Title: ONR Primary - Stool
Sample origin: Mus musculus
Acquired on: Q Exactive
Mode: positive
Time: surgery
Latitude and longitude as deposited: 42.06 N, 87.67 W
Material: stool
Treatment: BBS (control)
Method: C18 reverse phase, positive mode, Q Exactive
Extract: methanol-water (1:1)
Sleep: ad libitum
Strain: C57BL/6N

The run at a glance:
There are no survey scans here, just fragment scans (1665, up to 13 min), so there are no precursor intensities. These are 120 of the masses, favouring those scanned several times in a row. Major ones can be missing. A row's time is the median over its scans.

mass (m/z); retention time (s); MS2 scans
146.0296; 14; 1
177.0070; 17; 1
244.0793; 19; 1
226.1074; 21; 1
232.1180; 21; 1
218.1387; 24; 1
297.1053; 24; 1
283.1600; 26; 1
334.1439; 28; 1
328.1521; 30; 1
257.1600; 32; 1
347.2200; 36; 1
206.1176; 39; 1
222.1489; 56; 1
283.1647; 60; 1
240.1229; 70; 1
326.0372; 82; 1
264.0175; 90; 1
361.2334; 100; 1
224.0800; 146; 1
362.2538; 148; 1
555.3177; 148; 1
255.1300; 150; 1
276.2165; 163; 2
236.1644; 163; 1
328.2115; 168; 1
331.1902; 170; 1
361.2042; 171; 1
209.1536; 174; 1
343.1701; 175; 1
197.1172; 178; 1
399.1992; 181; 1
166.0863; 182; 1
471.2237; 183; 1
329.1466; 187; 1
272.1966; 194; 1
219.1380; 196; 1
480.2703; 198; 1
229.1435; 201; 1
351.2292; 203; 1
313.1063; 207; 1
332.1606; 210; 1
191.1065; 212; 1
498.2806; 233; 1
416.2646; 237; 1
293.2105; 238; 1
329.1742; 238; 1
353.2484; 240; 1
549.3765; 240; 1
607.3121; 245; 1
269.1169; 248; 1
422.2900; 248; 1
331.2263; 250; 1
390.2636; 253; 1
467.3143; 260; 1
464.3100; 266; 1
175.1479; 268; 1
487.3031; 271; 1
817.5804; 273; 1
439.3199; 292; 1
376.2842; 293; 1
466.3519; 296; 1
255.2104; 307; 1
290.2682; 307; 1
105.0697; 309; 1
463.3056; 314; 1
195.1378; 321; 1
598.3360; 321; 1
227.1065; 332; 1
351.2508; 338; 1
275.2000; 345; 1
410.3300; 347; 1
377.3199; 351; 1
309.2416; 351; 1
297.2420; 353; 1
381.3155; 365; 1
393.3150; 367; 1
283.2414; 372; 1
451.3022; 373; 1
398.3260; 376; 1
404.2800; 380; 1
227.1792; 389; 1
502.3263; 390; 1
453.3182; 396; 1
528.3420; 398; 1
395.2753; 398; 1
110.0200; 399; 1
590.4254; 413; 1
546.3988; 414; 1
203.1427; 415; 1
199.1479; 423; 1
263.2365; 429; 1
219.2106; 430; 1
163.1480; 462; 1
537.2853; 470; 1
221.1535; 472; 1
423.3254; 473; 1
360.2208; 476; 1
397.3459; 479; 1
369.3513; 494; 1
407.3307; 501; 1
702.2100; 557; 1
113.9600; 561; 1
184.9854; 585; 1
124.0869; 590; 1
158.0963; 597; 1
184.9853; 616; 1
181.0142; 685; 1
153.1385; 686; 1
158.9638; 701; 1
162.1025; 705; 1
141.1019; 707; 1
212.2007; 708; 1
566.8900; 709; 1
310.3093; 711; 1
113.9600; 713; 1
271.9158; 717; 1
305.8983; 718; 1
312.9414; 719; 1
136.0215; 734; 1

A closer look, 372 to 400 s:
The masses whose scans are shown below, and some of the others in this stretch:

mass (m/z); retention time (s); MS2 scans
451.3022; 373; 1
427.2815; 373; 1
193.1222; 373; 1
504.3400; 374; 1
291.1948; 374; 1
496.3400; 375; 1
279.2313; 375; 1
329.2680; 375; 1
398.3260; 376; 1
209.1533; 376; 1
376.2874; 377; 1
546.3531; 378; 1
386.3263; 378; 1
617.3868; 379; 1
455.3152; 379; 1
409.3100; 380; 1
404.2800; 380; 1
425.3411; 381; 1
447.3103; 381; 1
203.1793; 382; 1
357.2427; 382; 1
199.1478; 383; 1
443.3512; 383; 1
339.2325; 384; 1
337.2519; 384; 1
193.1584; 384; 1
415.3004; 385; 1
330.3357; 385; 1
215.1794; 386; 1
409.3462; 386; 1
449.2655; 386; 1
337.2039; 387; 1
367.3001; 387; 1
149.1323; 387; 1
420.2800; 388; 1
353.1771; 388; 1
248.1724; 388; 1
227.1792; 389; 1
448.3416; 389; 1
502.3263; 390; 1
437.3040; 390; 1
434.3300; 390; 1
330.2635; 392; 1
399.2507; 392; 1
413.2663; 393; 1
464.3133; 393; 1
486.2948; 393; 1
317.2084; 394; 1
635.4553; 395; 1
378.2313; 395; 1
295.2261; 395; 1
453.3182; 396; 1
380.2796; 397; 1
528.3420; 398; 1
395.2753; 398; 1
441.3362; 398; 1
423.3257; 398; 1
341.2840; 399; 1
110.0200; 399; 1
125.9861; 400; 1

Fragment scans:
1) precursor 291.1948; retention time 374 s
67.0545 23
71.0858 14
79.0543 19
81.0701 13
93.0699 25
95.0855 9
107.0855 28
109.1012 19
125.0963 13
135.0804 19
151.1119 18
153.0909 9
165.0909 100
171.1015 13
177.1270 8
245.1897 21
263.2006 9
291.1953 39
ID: Ion formula C18H27O3+; adduct and structure open.
Assigned peaks:
- 67.0545 C5H7+
- 71.0858 C5H11+
- 79.0543 C6H7+
- 81.0701 C6H9+
- 93.0699 C7H9+
- 95.0855 C7H11+
- 107.0855 C8H11+
- 109.1012 C8H13+
- 125.0963 C8H13O+
- 135.0804 C9H11O+
- 151.1119 C10H15O+
- 153.0909 C9H13O2+
- 165.0909 C10H13O2+
- 171.1015 C9H15O3+
- 177.1270 C12H17O+
- 245.1897 C17H25O+ loss of CH2O2
- 263.2006 C17H27O2+ loss of CO
- 291.1953 C18H27O3+ (precursor)

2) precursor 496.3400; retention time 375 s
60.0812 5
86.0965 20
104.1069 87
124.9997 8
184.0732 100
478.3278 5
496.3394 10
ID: LPC 16:0, C24H50NO7P, [M+H]+; lysophosphatidylcholine by its class-specific fragments.
Assigned peaks:
- 60.0812 C3H10N+
- 86.0965 C5H12N+
- 104.1069 C5H14NO+
- 124.9997 C2H6O4P+
- 184.0732 C5H15NO4P+
- 478.3278 C24H49NO6P+ loss of H2O
- 496.3394 C24H51NO7P+ (precursor)

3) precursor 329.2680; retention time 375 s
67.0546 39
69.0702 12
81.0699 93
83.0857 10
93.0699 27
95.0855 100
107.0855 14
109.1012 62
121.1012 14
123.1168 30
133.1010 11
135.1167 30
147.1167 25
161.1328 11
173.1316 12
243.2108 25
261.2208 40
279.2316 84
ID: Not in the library, but it fragments like 8-hydroxy-8-(3-octyloxiran-2-yl)octanoic acid (CCCCCCCCC1OC1C(O)CCCCCCC(=O)O) offset by +14.0157 = +CH2. That gives C19H36O4 ([M+H]+). Treat the relationship as a lead only.
Assigned peaks:
- 81.0699 C6H9+
- 83.0857 C6H11+
- 93.0699 C7H9+
- 95.0855 C7H11+
- 107.0855 C8H11+
- 109.1012 C8H13+
- 121.1012 C9H13+
- 123.1168 C9H15+
- 133.1010 C10H13+
- 135.1167 C10H15+
- 147.1167 C11H15+
- 161.1328 C12H17+
- 173.1316 C13H17+
- 243.2108 C18H27+
- 261.2208 C18H29O+
- 279.2316 C18H31O2+

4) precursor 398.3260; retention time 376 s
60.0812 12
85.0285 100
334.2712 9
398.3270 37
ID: [M+H]+ of CAR 16:1, C23H43NO4 (rule-based lipid annotation). Double-bond position and branching are not determined.
Assigned peaks:
- 60.0812 C3H10N+
- 85.0285 C4H5O2+
- 398.3270 C23H44NO4+ (precursor)

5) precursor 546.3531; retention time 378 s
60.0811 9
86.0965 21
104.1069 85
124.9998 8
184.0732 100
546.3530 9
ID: Lipid: LPC 20:3 (C28H52NO7P, [M+H]+).
Assigned peaks:
- 60.0811 C3H10N+
- 86.0965 C5H12N+
- 104.1069 C5H14NO+
- 124.9998 C2H6O4P+
- 184.0732 C5H15NO4P+
- 546.3530 C28H53NO7P+ (precursor)

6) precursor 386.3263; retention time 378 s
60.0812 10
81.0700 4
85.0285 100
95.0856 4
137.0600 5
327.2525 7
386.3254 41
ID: Lipid: CAR 15:0 (C22H43NO4, [M+H]+).
Assigned peaks:
- 60.0812 C3H10N+
- 81.0700 C6H9+
- 85.0285 C4H5O2+
- 95.0856 C7H11+
- 137.0600 C8H9O2+
- 327.2525 C19H35O4+ loss of C3H9N
- 386.3254 C22H44NO4+ (precursor)

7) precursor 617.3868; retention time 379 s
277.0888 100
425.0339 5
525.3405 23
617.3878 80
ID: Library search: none. Ranked ion formulas (unconfirmed): C36H57O6S+, score 0.45.

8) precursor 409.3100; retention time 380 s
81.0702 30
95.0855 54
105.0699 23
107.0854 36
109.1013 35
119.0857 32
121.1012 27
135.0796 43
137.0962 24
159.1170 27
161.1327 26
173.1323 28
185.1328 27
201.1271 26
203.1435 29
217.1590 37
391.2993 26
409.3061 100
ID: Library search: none. No formula scored well. Neutral losses: H2O to 391.2993. Small ions: 173.1323 C13H17+, 161.1327 C12H17+, 159.1170 C12H15+, 137.0962 C9H13O+, 121.1012 C9H13+, 119.0857 C9H11+, 109.1013 C8H13+, 107.0854 C8H11+, 105.0699 C8H9+, 95.0855 C7H11+, 81.0702 C6H9+.

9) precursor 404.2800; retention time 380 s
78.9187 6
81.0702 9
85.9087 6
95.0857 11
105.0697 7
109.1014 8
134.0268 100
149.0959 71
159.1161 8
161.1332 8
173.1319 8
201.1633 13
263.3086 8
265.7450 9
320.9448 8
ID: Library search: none. No formula scored well. Small ions: 173.1319 C13H17+, 149.0959 C10H13O+, 109.1014 C8H13+, 105.0697 C8H9+, 95.0857 C7H11+, 81.0702 C6H9+.

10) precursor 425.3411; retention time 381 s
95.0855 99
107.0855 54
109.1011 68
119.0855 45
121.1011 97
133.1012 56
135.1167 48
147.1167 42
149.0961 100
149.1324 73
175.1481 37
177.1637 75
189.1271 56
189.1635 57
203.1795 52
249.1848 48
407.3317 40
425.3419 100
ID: Ion formula C29H45O2+; adduct and structure open.
Assigned peaks:
- 95.0855 C7H11+
- 107.0855 C8H11+
- 109.1011 C8H13+
- 119.0855 C9H11+
- 121.1011 C9H13+
- 133.1012 C10H13+
- 135.1167 C10H15+
- 147.1167 C11H15+
- 149.0961 C10H13O+
- 149.1324 C11H17+
- 175.1481 C13H19+
- 177.1637 C13H21+
- 189.1271 C13H17O+
- 189.1635 C14H21+
- 203.1795 C15H23+
- 249.1848 C16H25O2+
- 407.3317 C29H43O+ loss of H2O
- 425.3419 C29H45O2+ (precursor)

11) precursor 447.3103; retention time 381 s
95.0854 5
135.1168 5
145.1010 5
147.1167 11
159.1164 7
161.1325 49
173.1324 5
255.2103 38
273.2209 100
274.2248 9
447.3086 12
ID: Likely formula C27H42O5 ([M+H]+, ion C27H43O5+).
Ranked candidates for C27H42O5 [M+H]+:
- CC1COC2(OC3CC4C5CCC6CC(O)CCC6(C)C5CCC4(C)C3C2C)C(O)C1=O (21%)
- CC1C2C(CC3C4CCC5CC(O)CCC5(C)C4CCC32C)OC12CCC(C(=O)O)CO2 (in silico) (9%)
- none of these (70%)
Assigned peaks:
- 95.0854 C7H11+
- 135.1168 C10H15+
- 145.1010 C11H13+
- 147.1167 C11H15+
- 159.1164 C12H15+
- 161.1325 C12H17+
- 173.1324 C13H17+
- 255.2103 C19H27+
- 273.2209 C19H29O+
- 447.3086 C27H43O5+ (precursor)

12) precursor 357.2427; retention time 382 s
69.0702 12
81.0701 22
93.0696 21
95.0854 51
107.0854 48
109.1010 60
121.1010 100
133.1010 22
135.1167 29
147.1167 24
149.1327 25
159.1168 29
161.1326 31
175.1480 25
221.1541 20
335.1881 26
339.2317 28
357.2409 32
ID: Ion formula C23H33O3+; adduct and structure open.
Assigned peaks:
- 69.0702 C5H9+
- 81.0701 C6H9+
- 93.0696 C7H9+
- 95.0854 C7H11+
- 107.0854 C8H11+
- 109.1010 C8H13+
- 121.1010 C9H13+
- 133.1010 C10H13+
- 135.1167 C10H15+
- 147.1167 C11H15+
- 149.1327 C11H17+
- 159.1168 C12H15+
- 161.1326 C12H17+
- 175.1480 C13H19+
- 221.1541 C14H21O2+
- 339.2317 C23H31O2+ loss of H2O
- 357.2409 C23H33O3+ (precursor)

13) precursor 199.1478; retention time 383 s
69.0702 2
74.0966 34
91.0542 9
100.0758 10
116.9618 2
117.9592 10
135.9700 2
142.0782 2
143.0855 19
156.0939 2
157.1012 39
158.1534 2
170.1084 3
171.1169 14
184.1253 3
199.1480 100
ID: Ion formula C15H19+; adduct and structure open. May be an in-source fragment.
Assigned peaks:
- 69.0702 C5H9+
- 91.0542 C7H7+
- 143.0855 C11H11+ loss of C4H8
- 157.1012 C12H13+ loss of C3H6
- 171.1169 C13H15+ loss of C2H4
- 199.1480 C15H19+ (precursor)

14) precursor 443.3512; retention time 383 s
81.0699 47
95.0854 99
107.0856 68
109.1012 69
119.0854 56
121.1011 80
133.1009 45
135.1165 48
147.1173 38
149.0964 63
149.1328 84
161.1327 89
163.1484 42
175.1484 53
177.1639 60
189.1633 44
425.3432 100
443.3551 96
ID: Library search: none. No formula scored well. Small ions: 163.1484 C12H19+, 161.1327 C12H17+, 149.1328 C11H17+, 149.0964 C10H13O+, 147.1173 C11H15+, 135.1165 C10H15+, 133.1009 C10H13+, 121.1011 C9H13+, 119.0854 C9H11+, 109.1012 C8H13+, 107.0856 C8H11+, 95.0854 C7H11+, 81.0699 C6H9+.

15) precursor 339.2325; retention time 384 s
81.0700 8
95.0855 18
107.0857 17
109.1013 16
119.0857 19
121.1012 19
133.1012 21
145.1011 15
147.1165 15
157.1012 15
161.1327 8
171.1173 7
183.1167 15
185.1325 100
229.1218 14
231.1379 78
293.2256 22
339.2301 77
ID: Tentative composition C23H31O2+. Another ion of the same compound would help confirm this.
Assigned peaks:
- 81.0700 C6H9+
- 95.0855 C7H11+
- 107.0857 C8H11+
- 109.1013 C8H13+
- 119.0857 C9H11+
- 121.1012 C9H13+
- 133.1012 C10H13+
- 145.1011 C11H13+
- 147.1165 C11H15+
- 157.1012 C12H13+
- 161.1327 C12H17+
- 171.1173 C13H15+
- 183.1167 C14H15+
- 185.1325 C14H17+
- 229.1218 C15H17O2+
- 231.1379 C15H19O2+
- 293.2256 C22H29+ loss of CH2O2
- 339.2301 C23H31O2+ (precursor)

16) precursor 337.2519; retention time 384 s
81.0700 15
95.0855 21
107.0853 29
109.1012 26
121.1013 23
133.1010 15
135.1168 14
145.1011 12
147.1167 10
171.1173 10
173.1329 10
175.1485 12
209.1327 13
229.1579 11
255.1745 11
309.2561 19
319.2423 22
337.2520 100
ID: Ion formula C24H33O+; adduct and structure open.
Assigned peaks:
- 81.0700 C6H9+
- 95.0855 C7H11+
- 107.0853 C8H11+
- 109.1012 C8H13+
- 121.1013 C9H13+
- 133.1010 C10H13+
- 135.1168 C10H15+
- 145.1011 C11H13+
- 147.1167 C11H15+
- 171.1173 C13H15+
- 173.1329 C13H17+
- 175.1485 C13H19+
- 209.1327 C16H17+
- 229.1579 C16H21O+
- 255.1745 C18H23O+ loss of C6H10
- 319.2423 C24H31+ loss of H2O
- 337.2520 C24H33O+ (precursor)

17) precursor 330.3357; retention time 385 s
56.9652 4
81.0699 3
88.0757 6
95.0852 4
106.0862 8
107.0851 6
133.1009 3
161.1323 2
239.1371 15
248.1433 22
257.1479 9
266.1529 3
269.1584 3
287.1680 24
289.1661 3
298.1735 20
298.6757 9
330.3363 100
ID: Tentative composition C20H44NO2+.

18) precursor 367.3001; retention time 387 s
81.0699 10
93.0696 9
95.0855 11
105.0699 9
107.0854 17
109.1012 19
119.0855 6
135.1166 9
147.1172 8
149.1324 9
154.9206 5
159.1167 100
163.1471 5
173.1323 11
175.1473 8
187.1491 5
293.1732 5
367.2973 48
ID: Tentative composition C26H39O+.
Ranked candidates for C26H38O [M+H]+:
- Cc1ccc(C2CCC3C4CCC5CC(O)CCC5(C)C4CCC23C)cc1 (19%)
- Cc1cccc(C2CCC3C4CCC5CC(O)CCC5(C)C4CCC23C)c1 (7%)
- none of these (74%)
Assigned peaks:
- 81.0699 C6H9+
- 93.0696 C7H9+
- 95.0855 C7H11+
- 105.0699 C8H9+
- 107.0854 C8H11+
- 109.1012 C8H13+
- 119.0855 C9H11+
- 135.1166 C10H15+
- 147.1172 C11H15+
- 149.1324 C11H17+
- 159.1167 C12H15+
- 163.1471 C12H19+
- 173.1323 C13H17+
- 175.1473 C13H19+
- 367.2973 C26H39O+ (precursor)

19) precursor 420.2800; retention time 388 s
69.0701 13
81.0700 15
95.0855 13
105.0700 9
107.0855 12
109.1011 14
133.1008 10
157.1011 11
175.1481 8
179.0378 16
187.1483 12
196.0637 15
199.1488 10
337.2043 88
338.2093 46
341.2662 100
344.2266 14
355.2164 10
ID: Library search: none. No formula scored well. Small ions: 157.1011 C12H13+, 133.1008 C10H13+, 109.1011 C8H13+, 107.0855 C8H11+, 105.0700 C8H9+, 95.0855 C7H11+, 81.0700 C6H9+, 69.0701 C5H9+.

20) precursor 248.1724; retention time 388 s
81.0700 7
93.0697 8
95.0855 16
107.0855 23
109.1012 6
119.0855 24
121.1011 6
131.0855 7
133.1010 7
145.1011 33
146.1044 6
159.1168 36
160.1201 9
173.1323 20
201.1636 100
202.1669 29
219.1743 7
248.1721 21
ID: Tentative composition C16H23O2+. The selected precursor is its M+1 isotope peak.

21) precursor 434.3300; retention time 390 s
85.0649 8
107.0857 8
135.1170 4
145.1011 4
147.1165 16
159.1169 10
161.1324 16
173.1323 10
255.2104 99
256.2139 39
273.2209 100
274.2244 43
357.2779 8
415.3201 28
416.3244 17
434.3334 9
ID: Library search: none. No formula scored well. Small ions: 173.1323 C13H17+, 161.1324 C12H17+, 159.1169 C12H15+, 147.1165 C11H15+, 107.0857 C8H11+, 85.0649 C5H9O+.

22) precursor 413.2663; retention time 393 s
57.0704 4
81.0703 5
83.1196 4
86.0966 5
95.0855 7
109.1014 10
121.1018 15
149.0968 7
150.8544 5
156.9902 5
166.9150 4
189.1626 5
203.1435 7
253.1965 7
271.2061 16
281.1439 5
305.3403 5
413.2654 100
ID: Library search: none. No formula scored well. Small ions: 109.1014 C8H13+, 95.0855 C7H11+, 86.0966 C5H12N+, 81.0703 C6H9+, 57.0704 C4H9+.

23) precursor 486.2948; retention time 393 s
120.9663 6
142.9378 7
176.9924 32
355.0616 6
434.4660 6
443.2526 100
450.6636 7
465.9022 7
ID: Likely the lipid LPE O-18:2 (C23H46NO6P, [M+Na]+).
Assigned peaks:
- 176.9924 C3H7NaO5P+
- 443.2526 C21H41NaO6P+ loss of C2H5N

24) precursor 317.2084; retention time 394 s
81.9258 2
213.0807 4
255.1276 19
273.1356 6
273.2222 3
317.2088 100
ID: Tentative composition C18H30NaO3+. A better scan would help confirm this.

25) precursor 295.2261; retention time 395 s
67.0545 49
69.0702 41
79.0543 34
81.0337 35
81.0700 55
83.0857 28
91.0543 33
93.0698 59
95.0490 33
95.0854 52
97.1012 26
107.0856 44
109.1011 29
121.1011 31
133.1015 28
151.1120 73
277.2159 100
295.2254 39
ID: Likely formula C18H30O3 ([M+H]+, ion C18H31O3+). Class: Fatty Acyls.
Assigned peaks:
- 67.0545 C5H7+
- 69.0702 C5H9+
- 79.0543 C6H7+
- 81.0337 C5H5O+
- 81.0700 C6H9+
- 83.0857 C6H11+
- 91.0543 C7H7+
- 93.0698 C7H9+
- 95.0490 C6H7O+
- 95.0854 C7H11+
- 97.1012 C7H13+
- 107.0856 C8H11+
- 109.1011 C8H13+
- 121.1011 C9H13+
- 133.1015 C10H13+
- 151.1120 C10H15O+
- 277.2159 C18H29O2+ loss of H2O
- 295.2254 C18H31O3+ (precursor)

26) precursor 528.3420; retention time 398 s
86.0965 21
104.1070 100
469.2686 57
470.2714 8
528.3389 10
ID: Likely the lipid LPC O-18:2 (C26H52NO6P, [M+Na]+).
Assigned peaks:
- 86.0965 C5H12N+
- 104.1070 C5H14NO+
- 469.2686 C23H43NaO6P+ loss of C3H9N
- 528.3389 C26H52NNaO6P+ (precursor)

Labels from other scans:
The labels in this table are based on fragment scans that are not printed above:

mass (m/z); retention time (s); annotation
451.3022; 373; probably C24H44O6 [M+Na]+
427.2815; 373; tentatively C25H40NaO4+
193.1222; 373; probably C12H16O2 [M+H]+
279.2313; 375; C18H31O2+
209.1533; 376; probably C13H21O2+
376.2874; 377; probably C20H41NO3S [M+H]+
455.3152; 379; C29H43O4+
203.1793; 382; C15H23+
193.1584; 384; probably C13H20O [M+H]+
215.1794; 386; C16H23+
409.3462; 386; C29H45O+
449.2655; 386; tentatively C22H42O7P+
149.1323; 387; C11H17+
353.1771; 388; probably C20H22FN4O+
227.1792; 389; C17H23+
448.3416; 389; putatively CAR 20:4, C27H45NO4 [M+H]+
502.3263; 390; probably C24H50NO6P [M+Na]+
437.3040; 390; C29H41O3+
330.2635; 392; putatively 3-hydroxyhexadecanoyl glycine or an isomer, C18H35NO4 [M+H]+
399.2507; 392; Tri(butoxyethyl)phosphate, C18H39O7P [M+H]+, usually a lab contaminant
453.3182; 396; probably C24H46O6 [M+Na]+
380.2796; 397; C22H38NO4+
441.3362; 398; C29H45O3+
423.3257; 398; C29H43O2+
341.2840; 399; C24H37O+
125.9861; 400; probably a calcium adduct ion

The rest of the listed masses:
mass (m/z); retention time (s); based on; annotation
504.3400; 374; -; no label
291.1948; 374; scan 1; C18H27O3+
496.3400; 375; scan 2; LPC 16:0, C24H50NO7P [M+H]+
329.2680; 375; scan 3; probably C19H36O4 [M+H]+
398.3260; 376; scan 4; CAR 16:1, C23H43NO4 [M+H]+
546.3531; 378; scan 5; LPC 20:3, C28H52NO7P [M+H]+
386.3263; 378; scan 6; CAR 15:0, C22H43NO4 [M+H]+
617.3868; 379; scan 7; no label
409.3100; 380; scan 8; no label
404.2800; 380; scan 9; no label
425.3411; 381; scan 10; C29H45O2+
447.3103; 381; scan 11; probably C27H42O5 [M+H]+
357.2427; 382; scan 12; C23H33O3+
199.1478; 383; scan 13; C15H19+
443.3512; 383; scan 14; no label
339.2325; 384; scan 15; tentatively C23H31O2+
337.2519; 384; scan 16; C24H33O+
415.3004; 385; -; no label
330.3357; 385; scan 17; tentatively C20H44NO2+
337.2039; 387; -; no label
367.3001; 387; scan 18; tentatively C26H39O+
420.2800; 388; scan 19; no label
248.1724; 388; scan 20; perhaps an isotope peak of C16H23O2+
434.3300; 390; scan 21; no label
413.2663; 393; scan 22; no label
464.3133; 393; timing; probably [M+H]+ of the molecule that gives 486.2948 (likely LPE O-18:2)
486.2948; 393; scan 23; likely LPE O-18:2, C23H46NO6P [M+Na]+
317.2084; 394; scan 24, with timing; probably [M+Na]+ of the molecule that gives 295.2261 (C18H30O3)
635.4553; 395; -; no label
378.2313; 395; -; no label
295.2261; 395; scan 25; probably C18H30O3 [M+H]+
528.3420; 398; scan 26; likely LPC O-18:2, C26H52NO6P [M+Na]+
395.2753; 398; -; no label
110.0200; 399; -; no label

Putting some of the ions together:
- At 393 s, 2 masses probably come from one molecule, likely LPE O-18:2 (C23H46NO6P): 486.2948 [M+Na]+ and 464.3133 [M+H]+.
- At 395 s, 2 masses probably come from one molecule, C18H30O3: 295.2261 [M+H]+ and 317.2084 [M+Na]+.